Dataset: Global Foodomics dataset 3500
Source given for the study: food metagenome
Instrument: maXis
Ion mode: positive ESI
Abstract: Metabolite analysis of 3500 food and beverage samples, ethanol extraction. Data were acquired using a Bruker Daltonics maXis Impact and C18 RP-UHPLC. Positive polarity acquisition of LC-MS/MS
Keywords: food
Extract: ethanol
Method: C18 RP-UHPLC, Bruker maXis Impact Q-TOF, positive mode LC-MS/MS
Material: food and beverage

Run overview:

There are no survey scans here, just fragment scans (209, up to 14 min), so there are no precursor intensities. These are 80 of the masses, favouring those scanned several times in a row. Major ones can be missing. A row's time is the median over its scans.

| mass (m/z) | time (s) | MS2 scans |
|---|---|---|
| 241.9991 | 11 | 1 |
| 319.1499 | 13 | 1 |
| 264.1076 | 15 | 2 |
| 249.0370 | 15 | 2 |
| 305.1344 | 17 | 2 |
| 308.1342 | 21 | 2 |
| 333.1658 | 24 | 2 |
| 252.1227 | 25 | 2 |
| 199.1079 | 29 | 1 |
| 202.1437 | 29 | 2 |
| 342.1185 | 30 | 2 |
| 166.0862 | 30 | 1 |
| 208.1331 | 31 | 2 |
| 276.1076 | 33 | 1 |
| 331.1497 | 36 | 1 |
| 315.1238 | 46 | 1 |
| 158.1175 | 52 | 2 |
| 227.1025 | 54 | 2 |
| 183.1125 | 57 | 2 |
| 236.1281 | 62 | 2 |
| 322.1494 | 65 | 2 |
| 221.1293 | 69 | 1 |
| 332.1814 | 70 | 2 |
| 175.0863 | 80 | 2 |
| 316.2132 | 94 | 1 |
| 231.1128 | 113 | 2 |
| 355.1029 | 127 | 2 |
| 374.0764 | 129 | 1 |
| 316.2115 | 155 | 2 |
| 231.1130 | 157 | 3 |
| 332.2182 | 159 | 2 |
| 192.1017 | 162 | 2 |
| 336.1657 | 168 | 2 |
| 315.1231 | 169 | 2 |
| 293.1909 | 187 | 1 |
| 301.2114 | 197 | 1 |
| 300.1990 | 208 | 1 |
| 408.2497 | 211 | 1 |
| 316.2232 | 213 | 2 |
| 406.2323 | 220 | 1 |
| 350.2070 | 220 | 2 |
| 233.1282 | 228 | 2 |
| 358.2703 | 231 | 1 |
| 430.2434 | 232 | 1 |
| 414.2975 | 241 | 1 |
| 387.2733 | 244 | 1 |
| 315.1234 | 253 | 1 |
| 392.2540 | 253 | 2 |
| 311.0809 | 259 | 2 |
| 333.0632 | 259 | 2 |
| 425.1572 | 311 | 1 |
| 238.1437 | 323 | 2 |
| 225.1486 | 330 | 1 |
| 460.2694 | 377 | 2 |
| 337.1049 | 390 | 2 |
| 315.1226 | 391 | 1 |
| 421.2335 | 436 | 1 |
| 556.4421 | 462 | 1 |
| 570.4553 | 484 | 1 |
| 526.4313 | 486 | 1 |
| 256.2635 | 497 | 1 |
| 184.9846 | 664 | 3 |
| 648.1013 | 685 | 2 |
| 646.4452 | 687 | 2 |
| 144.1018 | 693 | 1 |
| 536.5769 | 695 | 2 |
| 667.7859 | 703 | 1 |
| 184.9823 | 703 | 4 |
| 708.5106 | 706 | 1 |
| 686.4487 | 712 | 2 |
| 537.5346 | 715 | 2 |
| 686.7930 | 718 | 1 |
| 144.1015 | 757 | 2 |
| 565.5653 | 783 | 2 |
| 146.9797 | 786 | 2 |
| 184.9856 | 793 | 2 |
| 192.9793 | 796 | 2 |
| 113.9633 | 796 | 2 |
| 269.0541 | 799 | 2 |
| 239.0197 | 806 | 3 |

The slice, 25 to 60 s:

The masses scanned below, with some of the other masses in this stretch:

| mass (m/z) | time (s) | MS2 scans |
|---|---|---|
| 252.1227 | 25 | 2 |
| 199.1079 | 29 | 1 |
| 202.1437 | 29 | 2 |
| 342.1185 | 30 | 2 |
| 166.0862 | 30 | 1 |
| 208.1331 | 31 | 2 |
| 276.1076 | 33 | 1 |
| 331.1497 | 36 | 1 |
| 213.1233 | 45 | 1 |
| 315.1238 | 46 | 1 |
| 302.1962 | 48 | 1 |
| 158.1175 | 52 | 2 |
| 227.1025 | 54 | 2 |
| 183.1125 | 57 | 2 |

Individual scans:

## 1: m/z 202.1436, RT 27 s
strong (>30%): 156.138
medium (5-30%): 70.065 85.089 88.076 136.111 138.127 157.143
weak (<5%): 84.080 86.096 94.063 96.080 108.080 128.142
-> Likely formula C10H19NO3 ([M+H]+, ion C10H20NO3+). Likely class: Carboxylic acids and derivatives.
Chance of each structure for C10H19NO3 [M+H]+: CC(=O)C(C)NC(CC(C)C)C(=O)O (in silico), p=0.08; CCC(C)C(NC(C)C(C)=O)C(=O)O (in silico), p=0.07; not listed, p=0.85
Peak formulas, by exact mass: m/z 70.065 C4H8N+ (loss of C6H12O3); m/z 84.080 C5H10N+ (loss of C5H10O3); m/z 86.096 C5H12N+ (loss of C5H8O3); m/z 88.076 C4H10NO+ (loss of C6H10O2); m/z 138.127 C9H16N+ (loss of CH2O2 + H2O); m/z 156.138 C9H18NO+ (loss of CH2O2)

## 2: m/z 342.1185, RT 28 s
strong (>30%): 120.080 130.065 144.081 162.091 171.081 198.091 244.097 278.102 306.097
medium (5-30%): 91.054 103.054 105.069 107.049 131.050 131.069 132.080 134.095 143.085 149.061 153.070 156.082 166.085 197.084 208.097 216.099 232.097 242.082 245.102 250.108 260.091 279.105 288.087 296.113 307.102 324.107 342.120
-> Likely formula C15H19NO8 ([M+H]+, ion C15H20NO8+). Likely class: Carboxylic acids and derivatives.
Chance of each structure for C15H19NO8 [M+H]+: O=C(O)C(Cc1ccccc1)NCC(=O)C(O)C(O)C(O)C(=O)O, p=0.13; O=C(O)C(Cc1ccccc1)NC(=O)C1OC(O)C(O)C(O)C1O (in silico), p=0.11; not listed, p=0.76
Peak formulas, by exact mass: m/z 91.054 C7H7+; m/z 103.054 C8H7+; m/z 105.069 C8H9+; m/z 107.049 C7H7O+; m/z 120.080 C8H10N+; m/z 130.065 C9H8N+; m/z 131.050 C9H7O+; m/z 132.080 C9H10N+; m/z 143.085 C11H11+ (loss of C4H9NO8); m/z 144.081 C10H10N+ (loss of C5H10O8); m/z 153.070 C12H9+; m/z 162.091 C10H12NO+ (loss of C5H8O7); m/z 171.081 C12H11O+ (loss of C3H9NO7); m/z 198.091 C13H12NO+; m/z 208.097 C11H14NO3+ (loss of C4H6O5); m/z 232.097 C13H14NO3+ (loss of C2H6O5); m/z 242.082 C14H12NO3+; m/z 244.097 C14H14NO3+; m/z 250.108 C13H16NO4+ (loss of C2H4O4); m/z 260.091 C14H14NO4+; m/z 278.102 C14H16NO5+ (loss of CH2O2 + H2O); m/z 288.087 C15H14NO5+ (loss of 3 H2O); m/z 296.113 C14H18NO6+ (loss of CH2O2); m/z 306.097 C15H16NO6+ (loss of 2 H2O); m/z 324.107 C15H18NO7+ (loss of H2O); m/z 342.120 C15H20NO8+ precursor

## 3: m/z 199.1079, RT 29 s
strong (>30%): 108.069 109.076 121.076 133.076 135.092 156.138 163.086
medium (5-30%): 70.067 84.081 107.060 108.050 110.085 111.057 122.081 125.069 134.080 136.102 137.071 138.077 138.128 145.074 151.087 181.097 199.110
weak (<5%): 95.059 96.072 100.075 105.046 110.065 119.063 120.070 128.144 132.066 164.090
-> Likely formula C9H14N2O3 ([M+H]+, ion C9H15N2O3+). Likely class: Diazines.
Chance of each structure for C9H14N2O3 [M+H]+: 2-Methyl-3-(2',3',4'-trihydroxybutyl)pyrazine, Cc1nccnc1CC(O)C(O)CO, p=0.36; 4-(6-methylpyrazin-2-yl)butane-1,2,3-triol, Cc1cncc(CC(O)C(O)CO)n1, p=0.17; not listed, p=0.47
Peak formulas, by exact mass: m/z 84.081 C5H10N+ (loss of C4H5NO3); m/z 100.075 C5H10NO+ (loss of C4H5NO2); m/z 107.060 C6H7N2+ (loss of C3H8O3); m/z 108.069 C6H8N2+•; m/z 109.076 C6H9N2+ (loss of C3H6O3); m/z 121.076 C7H9N2+ (loss of C2H6O3); m/z 132.066 C5H10NO3+ (loss of C4H5N); m/z 133.076 C8H9N2+; m/z 135.092 C8H11N2+ (loss of CH2O2 + H2O); m/z 137.071 C7H9N2O+ (loss of C2H6O2); m/z 151.087 C8H11N2O+ (loss of CH4O2); m/z 163.086 C9H11N2O+ (loss of 2 H2O); m/z 181.097 C9H13N2O2+ (loss of H2O); m/z 199.110 C9H15N2O3+ precursor

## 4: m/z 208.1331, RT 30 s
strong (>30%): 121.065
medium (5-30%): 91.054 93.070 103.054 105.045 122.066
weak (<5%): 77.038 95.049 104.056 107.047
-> The ion is C12H18NO2+.
Peak formulas, by exact mass: m/z 91.054 C7H7+ (loss of C5H11NO2); m/z 93.070 C7H9+ (loss of C5H9NO2); m/z 95.049 C6H7O+ (loss of C6H11NO); m/z 103.054 C8H7+ (loss of C4H11NO2); m/z 121.065 C8H9O+ (loss of C4H9NO)

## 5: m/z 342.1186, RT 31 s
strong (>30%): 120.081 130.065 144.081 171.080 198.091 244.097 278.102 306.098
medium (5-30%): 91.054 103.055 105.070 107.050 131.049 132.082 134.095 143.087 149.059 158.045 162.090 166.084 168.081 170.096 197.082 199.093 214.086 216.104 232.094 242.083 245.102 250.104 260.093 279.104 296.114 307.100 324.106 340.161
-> Likely formula C15H19NO8 ([M+H]+, ion C15H20NO8+). Likely class: Carboxylic acids and derivatives.
Chance of each structure for C15H19NO8 [M+H]+: O=C(O)C(Cc1ccccc1)NCC(=O)C(O)C(O)C(O)C(=O)O, p=0.13; O=C(O)C(Cc1ccccc1)NC(=O)C1OC(O)C(O)C(O)C1O (in silico), p=0.11; not listed, p=0.76
Peak formulas, by exact mass: m/z 91.054 C7H7+; m/z 105.070 C8H9+; m/z 120.081 C8H10N+; m/z 130.065 C9H8N+; m/z 131.049 C9H7O+; m/z 144.081 C10H10N+ (loss of C5H10O8); m/z 149.059 C9H9O2+ (loss of C6H11NO6); m/z 158.045 C6H8NO4+ (loss of C9H12O4); m/z 168.081 C12H10N+; m/z 170.096 C12H12N+ (loss of C3H8O8); m/z 171.080 C12H11O+ (loss of C3H9NO7); m/z 198.091 C13H12NO+; m/z 214.086 C13H12NO2+; m/z 244.097 C14H14NO3+; m/z 260.093 C14H14NO4+; m/z 278.102 C14H16NO5+ (loss of CH2O2 + H2O); m/z 296.114 C14H18NO6+ (loss of CH2O2); m/z 306.098 C15H16NO6+ (loss of 2 H2O); m/z 324.106 C15H18NO7+ (loss of H2O)

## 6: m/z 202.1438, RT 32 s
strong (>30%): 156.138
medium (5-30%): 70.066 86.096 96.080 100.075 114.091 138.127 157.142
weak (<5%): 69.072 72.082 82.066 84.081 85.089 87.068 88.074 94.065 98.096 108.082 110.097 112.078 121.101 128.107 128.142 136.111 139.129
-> Likely formula C10H19NO3 ([M+H]+, ion C10H20NO3+). Likely class: Carboxylic acids and derivatives.
Chance of each structure for C10H19NO3 [M+H]+: CC(=O)C(C)NC(CC(C)C)C(=O)O (in silico), p=0.08; CCC(C)C(NC(C)C(C)=O)C(=O)O (in silico), p=0.07; not listed, p=0.85
Peak formulas, by exact mass: m/z 70.066 C4H8N+ (loss of C6H12O3); m/z 86.096 C5H12N+ (loss of C5H8O3); m/z 96.080 C6H10N+ (loss of C4H10O3); m/z 100.075 C5H10NO+ (loss of C5H10O2); m/z 114.091 C6H12NO+ (loss of C4H8O2); m/z 138.127 C9H16N+ (loss of CH2O2 + H2O); m/z 156.138 C9H18NO+ (loss of CH2O2)

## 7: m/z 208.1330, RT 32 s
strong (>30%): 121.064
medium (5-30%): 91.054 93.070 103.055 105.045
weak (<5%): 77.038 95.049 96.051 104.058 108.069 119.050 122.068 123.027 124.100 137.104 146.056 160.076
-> The ion is C12H18NO2+.
Peak formulas, by exact mass: m/z 91.054 C7H7+ (loss of C5H11NO2); m/z 93.070 C7H9+ (loss of C5H9NO2); m/z 103.055 C8H7+ (loss of C4H11NO2); m/z 121.064 C8H9O+ (loss of C4H9NO)

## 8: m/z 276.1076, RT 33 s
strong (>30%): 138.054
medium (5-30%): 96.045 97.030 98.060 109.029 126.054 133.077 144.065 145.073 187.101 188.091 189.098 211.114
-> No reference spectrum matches. No formula scored well. Precursor loses C5H8O4 to 144.065, C6H12O6 to 96.045. Small ions: 144.065 C6H10NO3+, 96.045 C5H6NO+.

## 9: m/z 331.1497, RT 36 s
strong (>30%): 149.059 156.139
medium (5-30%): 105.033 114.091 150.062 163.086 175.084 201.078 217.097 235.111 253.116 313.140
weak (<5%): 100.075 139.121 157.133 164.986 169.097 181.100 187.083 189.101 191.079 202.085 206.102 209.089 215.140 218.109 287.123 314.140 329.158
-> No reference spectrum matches. Ranked ion formulas (unconfirmed): C14H23N2O7+ 0.72. If right, neutral C14H22N2O7, [M+H]+. Assuming C14H23N2O7+: fragment formulas: 313.140 C14H21N2O6+, 217.097 C12H13N2O2+, 189.101 C11H13N2O+, 163.086 C9H11N2O+, 156.139 C9H18NO+, 149.059 C9H9O2+, 114.091 C6H12NO+, 105.033 C7H5O+.

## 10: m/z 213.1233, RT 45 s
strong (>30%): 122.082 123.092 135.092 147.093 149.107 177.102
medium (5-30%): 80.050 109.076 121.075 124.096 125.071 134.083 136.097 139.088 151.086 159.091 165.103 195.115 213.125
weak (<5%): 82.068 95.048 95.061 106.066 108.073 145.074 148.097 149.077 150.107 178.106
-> Likely formula C10H16N2O3 ([M+H]+, ion C10H17N2O3+). Likely class: Diazines.
Chance of each structure for C10H16N2O3 [M+H]+: 4-(5,6-dimethylpyrazin-2-yl)butane-1,2,3-triol, Cc1ncc(CC(O)C(O)CO)nc1C, p=0.13; Cc1cnc(C)c(CC(O)C(O)CO)n1 (in silico), p=0.06; Cc1cnc(CC(O)C(O)CO)c(C)n1 (in silico), p=0.03; not listed, p=0.78
Peak formulas, by exact mass: m/z 80.050 C5H6N+ (loss of C5H11NO3); m/z 95.048 C6H7O+ (loss of C4H10N2O2); m/z 109.076 C6H9N2+ (loss of C4H8O3); m/z 121.075 C7H9N2+ (loss of C3H8O3); m/z 123.092 C7H11N2+ (loss of C3H6O3); m/z 125.071 C6H9N2O+ (loss of C4H8O2); m/z 135.092 C8H11N2+ (loss of C2H6O3); m/z 149.107 C9H13N2+ (loss of CH2O2 + H2O); m/z 151.086 C8H11N2O+ (loss of C2H6O2); m/z 159.091 C10H11N2+ (loss of 3 H2O); m/z 165.103 C9H13N2O+ (loss of CH4O2); m/z 177.102 C10H13N2O+ (loss of 2 H2O); m/z 213.125 C10H17N2O3+ precursor

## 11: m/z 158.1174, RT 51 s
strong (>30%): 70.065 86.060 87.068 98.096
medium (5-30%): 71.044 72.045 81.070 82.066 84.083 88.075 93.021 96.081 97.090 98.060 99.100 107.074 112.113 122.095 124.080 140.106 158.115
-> Likely formula C8H15NO2 ([M+H]+, ion C8H16NO2+).
Peak formulas, by exact mass: m/z 70.065 C4H8N+ (loss of C4H8O2); m/z 72.045 C3H6NO+ (loss of C5H10O); m/z 81.070 C6H9+ (loss of C2H7NO2); m/z 82.066 C5H8N+ (loss of C3H8O2); m/z 86.060 C4H8NO+ (loss of C4H8O); m/z 88.075 C4H10NO+ (loss of C4H6O); m/z 96.081 C6H10N+ (loss of C2H6O2); m/z 98.060 C5H8NO+ (loss of C3H8O); m/z 98.096 C6H12N+ (loss of C2H4O2); m/z 112.113 C7H14N+ (loss of CH2O2); m/z 140.106 C8H14NO+ (loss of H2O)

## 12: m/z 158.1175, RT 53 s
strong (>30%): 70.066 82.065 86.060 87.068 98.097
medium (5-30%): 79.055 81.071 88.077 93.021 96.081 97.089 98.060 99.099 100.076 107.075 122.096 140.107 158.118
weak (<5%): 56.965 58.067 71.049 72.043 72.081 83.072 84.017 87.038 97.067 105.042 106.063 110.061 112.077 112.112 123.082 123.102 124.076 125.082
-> Likely formula C8H15NO2 ([M+H]+, ion C8H16NO2+).
Peak formulas, by exact mass: m/z 70.066 C4H8N+ (loss of C4H8O2); m/z 71.049 C4H7O+ (loss of C4H9NO); m/z 79.055 C6H7+; m/z 81.071 C6H9+ (loss of C2H7NO2); m/z 82.065 C5H8N+ (loss of C3H8O2); m/z 86.060 C4H8NO+ (loss of C4H8O); m/z 88.077 C4H10NO+ (loss of C4H6O); m/z 96.081 C6H10N+ (loss of C2H6O2); m/z 98.060 C5H8NO+ (loss of C3H8O); m/z 98.097 C6H12N+ (loss of C2H4O2); m/z 100.076 C5H10NO+ (loss of C3H6O); m/z 122.096 C8H12N+ (loss of 2 H2O); m/z 140.107 C8H14NO+ (loss of H2O); m/z 158.118 C8H16NO2+ precursor

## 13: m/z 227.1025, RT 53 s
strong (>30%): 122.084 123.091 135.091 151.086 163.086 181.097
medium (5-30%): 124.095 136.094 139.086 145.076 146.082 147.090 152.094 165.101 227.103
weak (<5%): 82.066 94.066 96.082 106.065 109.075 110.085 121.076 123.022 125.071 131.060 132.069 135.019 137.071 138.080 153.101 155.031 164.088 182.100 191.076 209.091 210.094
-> Likely formula C10H14N2O4 ([M+H]+, ion C10H15N2O4+).
Peak formulas, by exact mass: m/z 121.076 C7H9N2+ (loss of C3H6O4); m/z 122.084 C7H10N2+•; m/z 123.091 C7H11N2+ (loss of C3H4O4); m/z 135.091 C8H11N2+ (loss of C2H4O4); m/z 139.086 C7H11N2O+ (loss of C3H4O3); m/z 145.076 C9H9N2+; m/z 146.082 C6H12NO3+ (loss of C4H3NO); m/z 151.086 C8H11N2O+ (loss of C2H4O3); m/z 163.086 C9H11N2O+ (loss of CH2O2 + H2O); m/z 165.101 C9H13N2O+ (loss of CH2O3); m/z 181.097 C9H13N2O2+ (loss of CH2O2); m/z 227.103 C10H15N2O4+ precursor

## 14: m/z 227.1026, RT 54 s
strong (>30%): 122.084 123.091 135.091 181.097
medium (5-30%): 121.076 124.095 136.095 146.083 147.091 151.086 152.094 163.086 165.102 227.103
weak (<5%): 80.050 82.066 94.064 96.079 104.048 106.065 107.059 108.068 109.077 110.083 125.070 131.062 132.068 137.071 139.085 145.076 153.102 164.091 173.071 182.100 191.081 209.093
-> Likely formula C10H14N2O4 ([M+H]+, ion C10H15N2O4+).
Peak formulas, by exact mass: m/z 121.076 C7H9N2+ (loss of C3H6O4); m/z 122.084 C7H10N2+•; m/z 123.091 C7H11N2+ (loss of C3H4O4); m/z 135.091 C8H11N2+ (loss of C2H4O4); m/z 145.076 C9H9N2+; m/z 147.091 C9H11N2+ (loss of CH4O4); m/z 151.086 C8H11N2O+ (loss of C2H4O3); m/z 163.086 C9H11N2O+ (loss of CH2O2 + H2O); m/z 165.102 C9H13N2O+ (loss of CH2O3); m/z 181.097 C9H13N2O2+ (loss of CH2O2); m/z 227.103 C10H15N2O4+ precursor

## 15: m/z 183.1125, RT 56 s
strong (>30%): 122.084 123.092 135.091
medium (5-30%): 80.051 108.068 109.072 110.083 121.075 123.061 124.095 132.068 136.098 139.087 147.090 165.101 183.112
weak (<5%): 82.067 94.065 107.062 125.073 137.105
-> Likely formula C9H14N2O2 ([M+H]+, ion C9H15N2O2+). Likely class: Diazines.
Chance of each structure for C9H14N2O2 [M+H]+: Cc1cnc(C)c(CC(O)CO)n1 (in silico), p=0.06; Cc1cnc(CC(O)CO)c(C)n1 (in silico), p=0.04; 3-(5,6-dimethylpyrazin-2-yl)propane-1,2-diol, Cc1ncc(CC(O)CO)nc1C (in silico), p=0.04; not listed, p=0.86
Peak formulas, by exact mass: m/z 121.075 C7H9N2+ (loss of C2H6O2); m/z 122.084 C7H10N2+•; m/z 123.092 C7H11N2+ (loss of C2H4O2); m/z 135.091 C8H11N2+ (loss of CH4O2); m/z 139.087 C7H11N2O+ (loss of C2H4O); m/z 183.112 C9H15N2O2+ precursor

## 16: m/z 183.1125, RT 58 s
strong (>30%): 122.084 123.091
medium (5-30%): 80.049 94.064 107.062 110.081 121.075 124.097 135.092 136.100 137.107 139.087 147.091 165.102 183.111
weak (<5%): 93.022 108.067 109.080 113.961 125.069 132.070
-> Likely formula C9H14N2O2 ([M+H]+, ion C9H15N2O2+). Likely class: Diazines.
Chance of each structure for C9H14N2O2 [M+H]+: Cc1cnc(C)c(CC(O)CO)n1 (in silico), p=0.06; Cc1cnc(CC(O)CO)c(C)n1 (in silico), p=0.04; 3-(5,6-dimethylpyrazin-2-yl)propane-1,2-diol, Cc1ncc(CC(O)CO)nc1C (in silico), p=0.04; not listed, p=0.86
Peak formulas, by exact mass: m/z 80.049 C5H6N+ (loss of C4H9NO2); m/z 94.064 C6H8N+ (loss of C3H7NO2); m/z 122.084 C7H10N2+•; m/z 123.091 C7H11N2+ (loss of C2H4O2); m/z 135.092 C8H11N2+ (loss of CH4O2); m/z 136.100 C8H12N2+•; m/z 137.107 C8H13N2+ (loss of CH2O2); m/z 139.087 C7H11N2O+ (loss of C2H4O); m/z 165.102 C9H13N2O+ (loss of H2O); m/z 183.111 C9H15N2O2+ precursor

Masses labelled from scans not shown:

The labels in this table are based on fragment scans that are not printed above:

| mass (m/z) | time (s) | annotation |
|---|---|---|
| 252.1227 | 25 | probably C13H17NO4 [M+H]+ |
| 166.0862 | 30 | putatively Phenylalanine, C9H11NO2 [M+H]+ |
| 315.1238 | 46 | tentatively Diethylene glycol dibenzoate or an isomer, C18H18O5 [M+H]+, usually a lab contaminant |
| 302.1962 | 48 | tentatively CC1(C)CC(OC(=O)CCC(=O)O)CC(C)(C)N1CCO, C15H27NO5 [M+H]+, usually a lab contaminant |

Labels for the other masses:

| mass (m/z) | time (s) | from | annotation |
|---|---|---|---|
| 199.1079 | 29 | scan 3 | probably C9H14N2O3 [M+H]+ |
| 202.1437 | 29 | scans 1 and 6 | probably C10H19NO3 [M+H]+ |
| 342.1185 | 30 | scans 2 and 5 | probably C15H19NO8 [M+H]+ |
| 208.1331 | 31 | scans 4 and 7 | C12H18NO2+ |
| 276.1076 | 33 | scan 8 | not assigned |
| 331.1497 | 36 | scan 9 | not assigned |
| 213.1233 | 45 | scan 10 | probably C10H16N2O3 [M+H]+ |
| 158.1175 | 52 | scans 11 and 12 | probably C8H15NO2 [M+H]+ |
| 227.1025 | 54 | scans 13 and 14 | probably C10H14N2O4 [M+H]+ |
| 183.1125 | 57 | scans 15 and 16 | probably C9H14N2O2 [M+H]+ |